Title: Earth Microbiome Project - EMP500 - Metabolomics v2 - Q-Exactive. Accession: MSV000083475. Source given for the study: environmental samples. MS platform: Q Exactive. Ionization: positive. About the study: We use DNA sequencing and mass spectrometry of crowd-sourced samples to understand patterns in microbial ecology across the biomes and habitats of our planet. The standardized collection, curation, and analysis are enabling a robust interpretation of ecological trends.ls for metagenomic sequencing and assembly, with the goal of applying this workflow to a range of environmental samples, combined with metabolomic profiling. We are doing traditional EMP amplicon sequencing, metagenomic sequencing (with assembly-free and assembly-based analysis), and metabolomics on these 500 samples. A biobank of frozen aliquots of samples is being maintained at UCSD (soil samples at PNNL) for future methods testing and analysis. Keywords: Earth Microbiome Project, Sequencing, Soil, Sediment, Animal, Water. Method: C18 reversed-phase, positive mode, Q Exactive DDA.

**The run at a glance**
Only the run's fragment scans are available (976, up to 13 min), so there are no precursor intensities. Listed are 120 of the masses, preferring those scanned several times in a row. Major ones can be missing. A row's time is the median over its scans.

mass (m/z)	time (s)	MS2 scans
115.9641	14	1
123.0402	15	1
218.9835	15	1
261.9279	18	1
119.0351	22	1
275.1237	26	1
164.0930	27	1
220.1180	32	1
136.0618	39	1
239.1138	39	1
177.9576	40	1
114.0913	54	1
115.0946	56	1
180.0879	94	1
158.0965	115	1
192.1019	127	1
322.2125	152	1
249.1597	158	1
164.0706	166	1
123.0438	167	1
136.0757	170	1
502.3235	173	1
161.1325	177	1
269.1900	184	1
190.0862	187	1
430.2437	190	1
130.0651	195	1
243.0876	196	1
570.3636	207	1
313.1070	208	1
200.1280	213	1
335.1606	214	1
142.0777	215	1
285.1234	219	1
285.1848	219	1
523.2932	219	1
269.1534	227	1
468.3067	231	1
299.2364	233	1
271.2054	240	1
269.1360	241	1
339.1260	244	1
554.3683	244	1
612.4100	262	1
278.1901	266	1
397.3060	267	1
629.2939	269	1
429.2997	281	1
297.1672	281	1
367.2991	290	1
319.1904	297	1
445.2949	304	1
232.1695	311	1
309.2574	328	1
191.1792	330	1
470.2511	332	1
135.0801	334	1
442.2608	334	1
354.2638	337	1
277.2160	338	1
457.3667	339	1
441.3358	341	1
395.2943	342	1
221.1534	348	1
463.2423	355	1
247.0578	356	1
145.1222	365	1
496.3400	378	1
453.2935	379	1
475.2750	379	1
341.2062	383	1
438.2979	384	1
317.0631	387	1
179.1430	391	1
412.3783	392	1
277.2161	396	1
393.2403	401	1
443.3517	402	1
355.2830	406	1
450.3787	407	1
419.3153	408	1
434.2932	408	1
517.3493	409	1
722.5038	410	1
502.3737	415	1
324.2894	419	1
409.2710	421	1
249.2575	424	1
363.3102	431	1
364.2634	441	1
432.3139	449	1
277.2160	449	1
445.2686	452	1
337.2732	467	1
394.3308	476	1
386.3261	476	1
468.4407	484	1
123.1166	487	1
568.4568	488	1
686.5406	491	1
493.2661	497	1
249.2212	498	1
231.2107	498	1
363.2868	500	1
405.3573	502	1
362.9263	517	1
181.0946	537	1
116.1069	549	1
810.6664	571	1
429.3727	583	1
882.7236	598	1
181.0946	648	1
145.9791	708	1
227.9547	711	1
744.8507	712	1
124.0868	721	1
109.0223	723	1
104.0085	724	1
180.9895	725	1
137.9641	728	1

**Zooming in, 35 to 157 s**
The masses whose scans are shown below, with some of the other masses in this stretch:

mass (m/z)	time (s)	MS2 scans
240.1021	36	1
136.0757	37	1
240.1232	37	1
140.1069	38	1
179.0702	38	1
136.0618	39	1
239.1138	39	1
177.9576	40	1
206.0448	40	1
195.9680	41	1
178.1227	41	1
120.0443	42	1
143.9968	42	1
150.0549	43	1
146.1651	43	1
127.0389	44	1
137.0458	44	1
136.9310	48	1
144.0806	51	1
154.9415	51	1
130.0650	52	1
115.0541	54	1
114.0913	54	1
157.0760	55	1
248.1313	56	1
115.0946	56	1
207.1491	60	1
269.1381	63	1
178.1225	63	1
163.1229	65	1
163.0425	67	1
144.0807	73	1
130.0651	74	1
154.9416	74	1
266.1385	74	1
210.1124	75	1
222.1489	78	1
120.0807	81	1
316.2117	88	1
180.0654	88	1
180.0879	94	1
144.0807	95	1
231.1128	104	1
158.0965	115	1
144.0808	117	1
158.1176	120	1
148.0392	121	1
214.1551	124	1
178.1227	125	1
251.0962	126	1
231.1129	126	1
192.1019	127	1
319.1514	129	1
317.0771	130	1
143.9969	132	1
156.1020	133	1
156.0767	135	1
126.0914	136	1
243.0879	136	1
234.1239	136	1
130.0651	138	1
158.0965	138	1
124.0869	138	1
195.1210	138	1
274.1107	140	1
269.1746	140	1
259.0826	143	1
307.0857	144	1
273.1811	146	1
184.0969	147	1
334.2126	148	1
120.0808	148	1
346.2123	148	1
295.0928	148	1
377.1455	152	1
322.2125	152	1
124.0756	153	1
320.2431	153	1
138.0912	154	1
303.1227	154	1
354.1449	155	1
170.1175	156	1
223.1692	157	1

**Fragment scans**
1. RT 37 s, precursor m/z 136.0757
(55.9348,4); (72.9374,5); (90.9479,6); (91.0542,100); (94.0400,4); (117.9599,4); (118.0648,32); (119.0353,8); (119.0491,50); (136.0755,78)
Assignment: The ion is C8H10NO+. (p = 1.00)

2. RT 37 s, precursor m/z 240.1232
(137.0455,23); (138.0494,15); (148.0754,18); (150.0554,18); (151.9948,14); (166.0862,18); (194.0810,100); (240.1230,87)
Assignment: Precursor loses C2H6O to 194.0810. Likely formula C12H17NO4 ([M+H]+, ion C12H18NO4+). (p = 0.81).
Possible structures for C12H17NO4 [M+H]+ (probability): 11% CCOC(=O)c1[nH]c(C)c(C(=O)OCC)c1C; 7% CCOC(=O)c1[nH]c(C)c(CCC(=O)O)c1C; 82% other

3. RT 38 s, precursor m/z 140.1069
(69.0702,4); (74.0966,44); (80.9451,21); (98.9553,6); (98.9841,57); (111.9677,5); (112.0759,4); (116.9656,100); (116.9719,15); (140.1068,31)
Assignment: Tentative composition C8H14NO+.

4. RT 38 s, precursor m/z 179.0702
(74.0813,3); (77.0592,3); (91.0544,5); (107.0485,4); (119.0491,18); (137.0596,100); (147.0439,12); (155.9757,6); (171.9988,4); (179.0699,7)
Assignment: Fragments: 147.0439 C9H7O2+, 137.0596 C8H9O2+, 119.0491 C8H7O+, 91.0544 C7H7+. The ion is C10H11O3+. (p = 1.00)

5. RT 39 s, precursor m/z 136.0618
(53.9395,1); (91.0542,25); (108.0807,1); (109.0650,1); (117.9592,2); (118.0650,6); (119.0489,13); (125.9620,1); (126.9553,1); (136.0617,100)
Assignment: The ion is C5H6N5+.

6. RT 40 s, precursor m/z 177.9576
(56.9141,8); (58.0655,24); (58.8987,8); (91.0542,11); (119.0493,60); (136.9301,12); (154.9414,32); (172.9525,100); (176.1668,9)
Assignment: Likely inorganic or metal-containing ion. A better scan would help confirm this. (p = 0.78)

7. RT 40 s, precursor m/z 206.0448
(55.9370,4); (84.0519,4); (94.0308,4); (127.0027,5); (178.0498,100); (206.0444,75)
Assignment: Precursor loses CO to 178.0498. Likely formula C10H7NO4 ([M+H]+, ion C10H8NO4+). (p = 0.83).
Possible structures for C10H7NO4 [M+H]+ (probability): 38% xanthurenic acid, O=C(O)c1cc(O)c2cccc(O)c2n1; 5% 8,9-dihydro-7H-furo[3,4-g]indolizine-1,3,5-trione, O=C1OC(=O)c2c1cc(=O)n1c2CCC1; 57% other

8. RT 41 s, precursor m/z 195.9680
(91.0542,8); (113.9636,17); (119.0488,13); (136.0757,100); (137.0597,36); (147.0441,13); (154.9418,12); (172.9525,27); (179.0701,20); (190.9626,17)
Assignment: Likely inorganic or metal-containing ion. A better scan would help confirm this. (p = 0.78)

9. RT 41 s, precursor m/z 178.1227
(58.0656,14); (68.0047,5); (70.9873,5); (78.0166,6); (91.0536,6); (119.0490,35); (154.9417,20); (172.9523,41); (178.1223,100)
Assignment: Precursor loses C3H9N to 119.0490. Assigned ions: 119.0490 C8H7O+, 91.0536 C7H7+, 58.0656 C3H8N+. Tentative composition C11H16NO+.

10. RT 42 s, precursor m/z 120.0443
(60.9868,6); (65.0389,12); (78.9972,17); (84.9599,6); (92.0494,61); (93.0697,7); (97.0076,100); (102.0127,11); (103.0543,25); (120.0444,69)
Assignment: Precursor loses CO to 92.0494. Fragments: 92.0494 C6H6N+, 65.0389 C5H5+. The ion is C7H6NO+.

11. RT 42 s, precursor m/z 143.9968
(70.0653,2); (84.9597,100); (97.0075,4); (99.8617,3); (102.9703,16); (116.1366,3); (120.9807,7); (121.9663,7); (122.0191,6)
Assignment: Likely inorganic or metal-containing ion. (p = 0.80)

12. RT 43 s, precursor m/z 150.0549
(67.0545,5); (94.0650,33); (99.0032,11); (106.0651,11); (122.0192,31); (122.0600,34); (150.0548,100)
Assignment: Assigned product ions: 122.0600 C7H8NO+, 94.0650 C6H8N+. The ion is C8H8NO2+. (p = 1.00) Likely class: Pyridines and derivatives.

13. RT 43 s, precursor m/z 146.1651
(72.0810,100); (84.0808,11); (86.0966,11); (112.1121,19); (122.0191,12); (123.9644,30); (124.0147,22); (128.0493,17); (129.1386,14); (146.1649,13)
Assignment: Precursor loses NH3 to 129.1386. [M+H]+ of C7H19N3, probably spermidine, NCCCCNCCCN. (p = 0.82). Likely class: Organonitrogen compounds.
Possible structures for C7H19N3 [M+H]+ (probability): 82% spermidine, NCCCCNCCCN; 18% other

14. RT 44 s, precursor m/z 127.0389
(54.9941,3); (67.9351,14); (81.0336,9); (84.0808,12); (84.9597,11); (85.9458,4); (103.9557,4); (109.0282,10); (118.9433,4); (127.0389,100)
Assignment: Precursor loses H2O to 109.0282, CH2O2 to 81.0336. Small ions: 109.0282 C6H5O2+, 81.0336 C5H5O+. No formula scored well. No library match.

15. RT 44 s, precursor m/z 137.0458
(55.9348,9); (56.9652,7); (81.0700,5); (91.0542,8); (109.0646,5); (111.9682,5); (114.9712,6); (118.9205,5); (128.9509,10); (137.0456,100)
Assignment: Tentative composition C5H5N4O+. A better scan would help confirm this.

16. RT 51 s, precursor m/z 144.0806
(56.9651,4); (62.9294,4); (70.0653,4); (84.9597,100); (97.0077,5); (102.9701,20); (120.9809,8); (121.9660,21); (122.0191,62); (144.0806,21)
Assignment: Tentative composition C10H10N+. A better scan would help confirm this. Much of the strong signal is not assigned to this ion.

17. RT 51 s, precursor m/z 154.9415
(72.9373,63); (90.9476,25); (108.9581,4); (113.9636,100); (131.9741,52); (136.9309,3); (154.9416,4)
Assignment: Likely inorganic or metal-containing ion. (p = 0.80)

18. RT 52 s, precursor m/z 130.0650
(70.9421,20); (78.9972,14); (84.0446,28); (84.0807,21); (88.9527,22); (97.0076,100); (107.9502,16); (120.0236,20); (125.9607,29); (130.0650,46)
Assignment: Tentative composition C9H8N+. Much of the strong signal is not assigned to this ion.

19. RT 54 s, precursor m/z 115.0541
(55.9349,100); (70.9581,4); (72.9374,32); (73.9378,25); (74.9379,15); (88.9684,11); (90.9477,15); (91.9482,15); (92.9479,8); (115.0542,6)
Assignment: Likely inorganic or metal-containing ion. (p = 0.80)

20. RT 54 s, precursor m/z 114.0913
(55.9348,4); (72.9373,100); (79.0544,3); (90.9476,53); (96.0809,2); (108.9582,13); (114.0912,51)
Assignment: Tentative composition C6H12NO+. Much of the strong signal is not assigned to this ion.

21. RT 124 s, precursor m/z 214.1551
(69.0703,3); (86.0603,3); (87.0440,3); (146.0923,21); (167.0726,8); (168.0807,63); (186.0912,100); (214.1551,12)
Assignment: Precursor loses C5H8 to 146.0923. Tentative composition C10H20N3O2+. A better scan would help confirm this. Much of the strong signal is not assigned to this ion.

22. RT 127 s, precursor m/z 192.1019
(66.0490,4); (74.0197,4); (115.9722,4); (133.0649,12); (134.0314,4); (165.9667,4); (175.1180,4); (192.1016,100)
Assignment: Tentative composition C11H14NO2+.

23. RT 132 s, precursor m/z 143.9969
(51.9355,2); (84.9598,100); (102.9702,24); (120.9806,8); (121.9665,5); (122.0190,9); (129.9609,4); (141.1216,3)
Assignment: Likely inorganic or metal-containing ion. (p = 0.80)

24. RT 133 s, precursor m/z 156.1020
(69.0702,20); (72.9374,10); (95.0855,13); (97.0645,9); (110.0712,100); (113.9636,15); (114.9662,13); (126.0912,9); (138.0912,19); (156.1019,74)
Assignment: Precursor loses H2O to 138.0912. Likely formula C8H13NO2 ([M+H]+, ion C8H14NO2+).

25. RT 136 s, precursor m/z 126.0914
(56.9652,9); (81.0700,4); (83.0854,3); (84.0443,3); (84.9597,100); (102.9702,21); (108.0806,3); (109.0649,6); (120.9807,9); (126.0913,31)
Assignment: The ion is C7H12NO+. Much of the strong signal is not assigned to this ion.

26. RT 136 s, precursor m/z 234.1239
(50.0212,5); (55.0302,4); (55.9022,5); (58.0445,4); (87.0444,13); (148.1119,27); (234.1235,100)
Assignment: Small ions: 148.1119 C10H14N+, 87.0444 C4H7O2+. Ranked ion formulas (unconfirmed): C12H16N3O2+, score 0.26. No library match.

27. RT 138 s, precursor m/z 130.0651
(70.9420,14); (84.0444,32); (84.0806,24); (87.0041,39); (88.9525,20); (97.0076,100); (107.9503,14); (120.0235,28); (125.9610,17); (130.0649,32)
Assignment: Tentative composition C9H8N+. A better scan would help confirm this. Much of the strong signal is not assigned to this ion.

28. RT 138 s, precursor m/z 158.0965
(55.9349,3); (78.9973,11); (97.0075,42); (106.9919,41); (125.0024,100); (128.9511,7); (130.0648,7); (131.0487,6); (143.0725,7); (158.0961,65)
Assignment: The ion is C11H12N+. A better scan would help confirm this. Much of the strong signal is not assigned to this ion.

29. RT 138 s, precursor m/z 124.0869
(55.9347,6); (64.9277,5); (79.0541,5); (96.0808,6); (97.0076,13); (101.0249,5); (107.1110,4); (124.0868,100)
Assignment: Tentative composition C6H10N3+. A better scan would help confirm this.

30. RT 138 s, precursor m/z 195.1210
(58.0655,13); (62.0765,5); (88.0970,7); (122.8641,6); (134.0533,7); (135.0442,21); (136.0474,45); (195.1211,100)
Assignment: Precursor loses C3H9N to 136.0474. Small ions: 58.0655 C3H8N+. No formula scored well. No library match.

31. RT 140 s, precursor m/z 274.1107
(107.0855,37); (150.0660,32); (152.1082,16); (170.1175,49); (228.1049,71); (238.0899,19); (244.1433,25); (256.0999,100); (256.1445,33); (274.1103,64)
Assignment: Precursor loses H2O to 256.0999, 2 H2O to 238.0899, CH2O2 to 228.1049. Tentative composition C12H20NO4S+. Another ion of the same compound would help confirm this. (p = 0.58)

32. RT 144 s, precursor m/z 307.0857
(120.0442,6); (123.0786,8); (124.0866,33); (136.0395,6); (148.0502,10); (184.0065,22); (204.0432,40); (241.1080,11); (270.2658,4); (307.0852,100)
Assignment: [M+H]+ of C13H14N4O3S, probably Cc1cc(C)nc(NS(=O)(=O)c2ccc(NC=O)cc2)n1. (p = 0.72). Likely class: Benzene and substituted derivatives.
Possible structures for C13H14N4O3S [M+H]+ (probability): 72% Cc1cc(C)nc(NS(=O)(=O)c2ccc(NC=O)cc2)n1; 28% other

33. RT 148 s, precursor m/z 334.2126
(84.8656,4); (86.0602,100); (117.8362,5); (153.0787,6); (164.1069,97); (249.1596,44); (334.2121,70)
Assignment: Likely formula C18H27N3O3 ([M+H]+, ion C18H28N3O3+). (p = 0.82)

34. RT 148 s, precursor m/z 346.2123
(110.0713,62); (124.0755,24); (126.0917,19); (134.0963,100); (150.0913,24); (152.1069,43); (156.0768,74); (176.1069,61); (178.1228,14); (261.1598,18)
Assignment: The ion is C19H28N3O3+. A better scan would help confirm this. (p = 0.96)

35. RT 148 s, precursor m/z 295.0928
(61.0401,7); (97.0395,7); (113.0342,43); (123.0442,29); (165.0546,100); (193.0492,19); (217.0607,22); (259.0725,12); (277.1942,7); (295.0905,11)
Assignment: Precursor loses 2 H2O to 259.0725. Small ions: 123.0442 C7H7O2+, 113.0342 C4H5N2O2+, 97.0395 C4H5N2O+. Ranked ion formulas (unconfirmed): C13H15N2O6+, score 0.43. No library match.

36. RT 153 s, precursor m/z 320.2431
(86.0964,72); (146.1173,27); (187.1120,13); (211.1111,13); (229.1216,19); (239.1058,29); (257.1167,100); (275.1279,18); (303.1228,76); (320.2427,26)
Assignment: Tentative composition C16H34NO5+. Another ion of the same compound would help confirm this. Much of the strong signal is not assigned to this ion.

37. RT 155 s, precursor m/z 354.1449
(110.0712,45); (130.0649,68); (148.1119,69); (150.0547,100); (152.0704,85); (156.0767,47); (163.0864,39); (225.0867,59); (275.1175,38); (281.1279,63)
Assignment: Tentatively Cc1ncc(CO)c(C2NC(C(=O)O)Cc3c2[nH]c2ccccc32)c1O (C19H19N3O4, [M+H]+). (p = 0.54).
Possible structures for C19H19N3O4 [M+H]+ (probability): 54% Cc1ncc(CO)c(C2NC(C(=O)O)Cc3c2[nH]c2ccccc32)c1O; 46% other

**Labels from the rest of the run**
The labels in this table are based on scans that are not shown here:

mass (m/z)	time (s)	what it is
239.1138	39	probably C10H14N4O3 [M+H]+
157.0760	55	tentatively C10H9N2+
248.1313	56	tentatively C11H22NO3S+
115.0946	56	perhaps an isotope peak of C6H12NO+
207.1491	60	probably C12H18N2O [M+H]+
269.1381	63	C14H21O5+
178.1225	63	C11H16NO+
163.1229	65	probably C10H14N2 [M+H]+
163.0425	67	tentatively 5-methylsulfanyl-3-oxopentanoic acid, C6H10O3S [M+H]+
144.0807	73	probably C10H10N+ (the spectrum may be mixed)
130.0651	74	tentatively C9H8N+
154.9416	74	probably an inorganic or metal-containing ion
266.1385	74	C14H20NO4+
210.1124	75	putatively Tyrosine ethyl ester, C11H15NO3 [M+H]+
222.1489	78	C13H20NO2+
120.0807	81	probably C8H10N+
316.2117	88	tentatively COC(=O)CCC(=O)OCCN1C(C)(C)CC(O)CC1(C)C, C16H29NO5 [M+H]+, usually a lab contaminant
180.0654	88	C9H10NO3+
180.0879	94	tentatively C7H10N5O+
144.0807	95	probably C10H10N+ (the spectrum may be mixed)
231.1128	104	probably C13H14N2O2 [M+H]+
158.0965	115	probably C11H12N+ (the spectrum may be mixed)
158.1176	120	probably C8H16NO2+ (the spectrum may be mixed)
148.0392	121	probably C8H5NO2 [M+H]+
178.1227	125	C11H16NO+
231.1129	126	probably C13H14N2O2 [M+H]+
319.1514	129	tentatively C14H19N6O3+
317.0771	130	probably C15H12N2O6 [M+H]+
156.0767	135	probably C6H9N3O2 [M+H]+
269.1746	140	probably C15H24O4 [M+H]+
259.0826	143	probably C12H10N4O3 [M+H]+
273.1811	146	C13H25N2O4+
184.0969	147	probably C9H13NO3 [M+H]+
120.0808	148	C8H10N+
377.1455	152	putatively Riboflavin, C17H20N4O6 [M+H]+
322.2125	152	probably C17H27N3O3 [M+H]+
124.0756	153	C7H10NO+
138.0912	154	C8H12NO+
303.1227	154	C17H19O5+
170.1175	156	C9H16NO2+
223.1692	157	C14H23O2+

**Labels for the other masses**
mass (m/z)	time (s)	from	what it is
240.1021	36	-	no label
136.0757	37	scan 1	C8H10NO+
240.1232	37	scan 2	probably C12H17NO4 [M+H]+
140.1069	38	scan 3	tentatively C8H14NO+
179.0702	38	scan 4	C10H11O3+
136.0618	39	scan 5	probably C5H6N5+
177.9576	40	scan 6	probably an inorganic or metal-containing ion
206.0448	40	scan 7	probably C10H7NO4 [M+H]+
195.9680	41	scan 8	probably an inorganic or metal-containing ion
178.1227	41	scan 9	tentatively C11H16NO+
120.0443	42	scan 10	probably C7H6NO+
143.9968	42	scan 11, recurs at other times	probably an inorganic or metal-containing ion (perhaps background, or a peak's tail)
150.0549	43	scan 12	C8H8NO2+
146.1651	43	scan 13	likely spermidine, C7H19N3 [M+H]+
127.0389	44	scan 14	no label
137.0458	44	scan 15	tentatively C5H5N4O+
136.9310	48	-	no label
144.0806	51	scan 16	tentatively C10H10N+ (the spectrum may be mixed)
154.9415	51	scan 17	probably an inorganic or metal-containing ion
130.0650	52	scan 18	tentatively C9H8N+ (the spectrum may be mixed)
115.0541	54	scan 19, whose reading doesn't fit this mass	no label
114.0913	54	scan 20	tentatively C6H12NO+ (the spectrum may be mixed)
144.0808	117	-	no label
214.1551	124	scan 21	tentatively C10H20N3O2+ (the spectrum may be mixed)
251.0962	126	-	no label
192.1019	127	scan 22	tentatively C11H14NO2+
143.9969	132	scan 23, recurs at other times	probably an inorganic or metal-containing ion (perhaps background, or a peak's tail)
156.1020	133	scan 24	probably C8H13NO2 [M+H]+
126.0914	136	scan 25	probably C7H12NO+ (the spectrum may be mixed)
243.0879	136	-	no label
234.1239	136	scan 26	no label
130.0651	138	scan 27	tentatively C9H8N+ (the spectrum may be mixed)
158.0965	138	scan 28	probably C11H12N+ (the spectrum may be mixed)
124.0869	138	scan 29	tentatively C6H10N3+
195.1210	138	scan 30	no label
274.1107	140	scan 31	tentatively C12H20NO4S+
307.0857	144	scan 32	likely Cc1cc(C)nc(NS(=O)(=O)c2ccc(NC=O)cc2)n1, C13H14N4O3S [M+H]+
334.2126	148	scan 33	probably C18H27N3O3 [M+H]+
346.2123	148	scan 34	probably C19H28N3O3+
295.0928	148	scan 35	no label
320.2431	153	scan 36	tentatively C16H34NO5+ (the spectrum may be mixed)
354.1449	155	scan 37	tentatively Cc1ncc(CO)c(C2NC(C(=O)O)Cc3c2[nH]c2ccccc32)c1O, C19H19N3O4 [M+H]+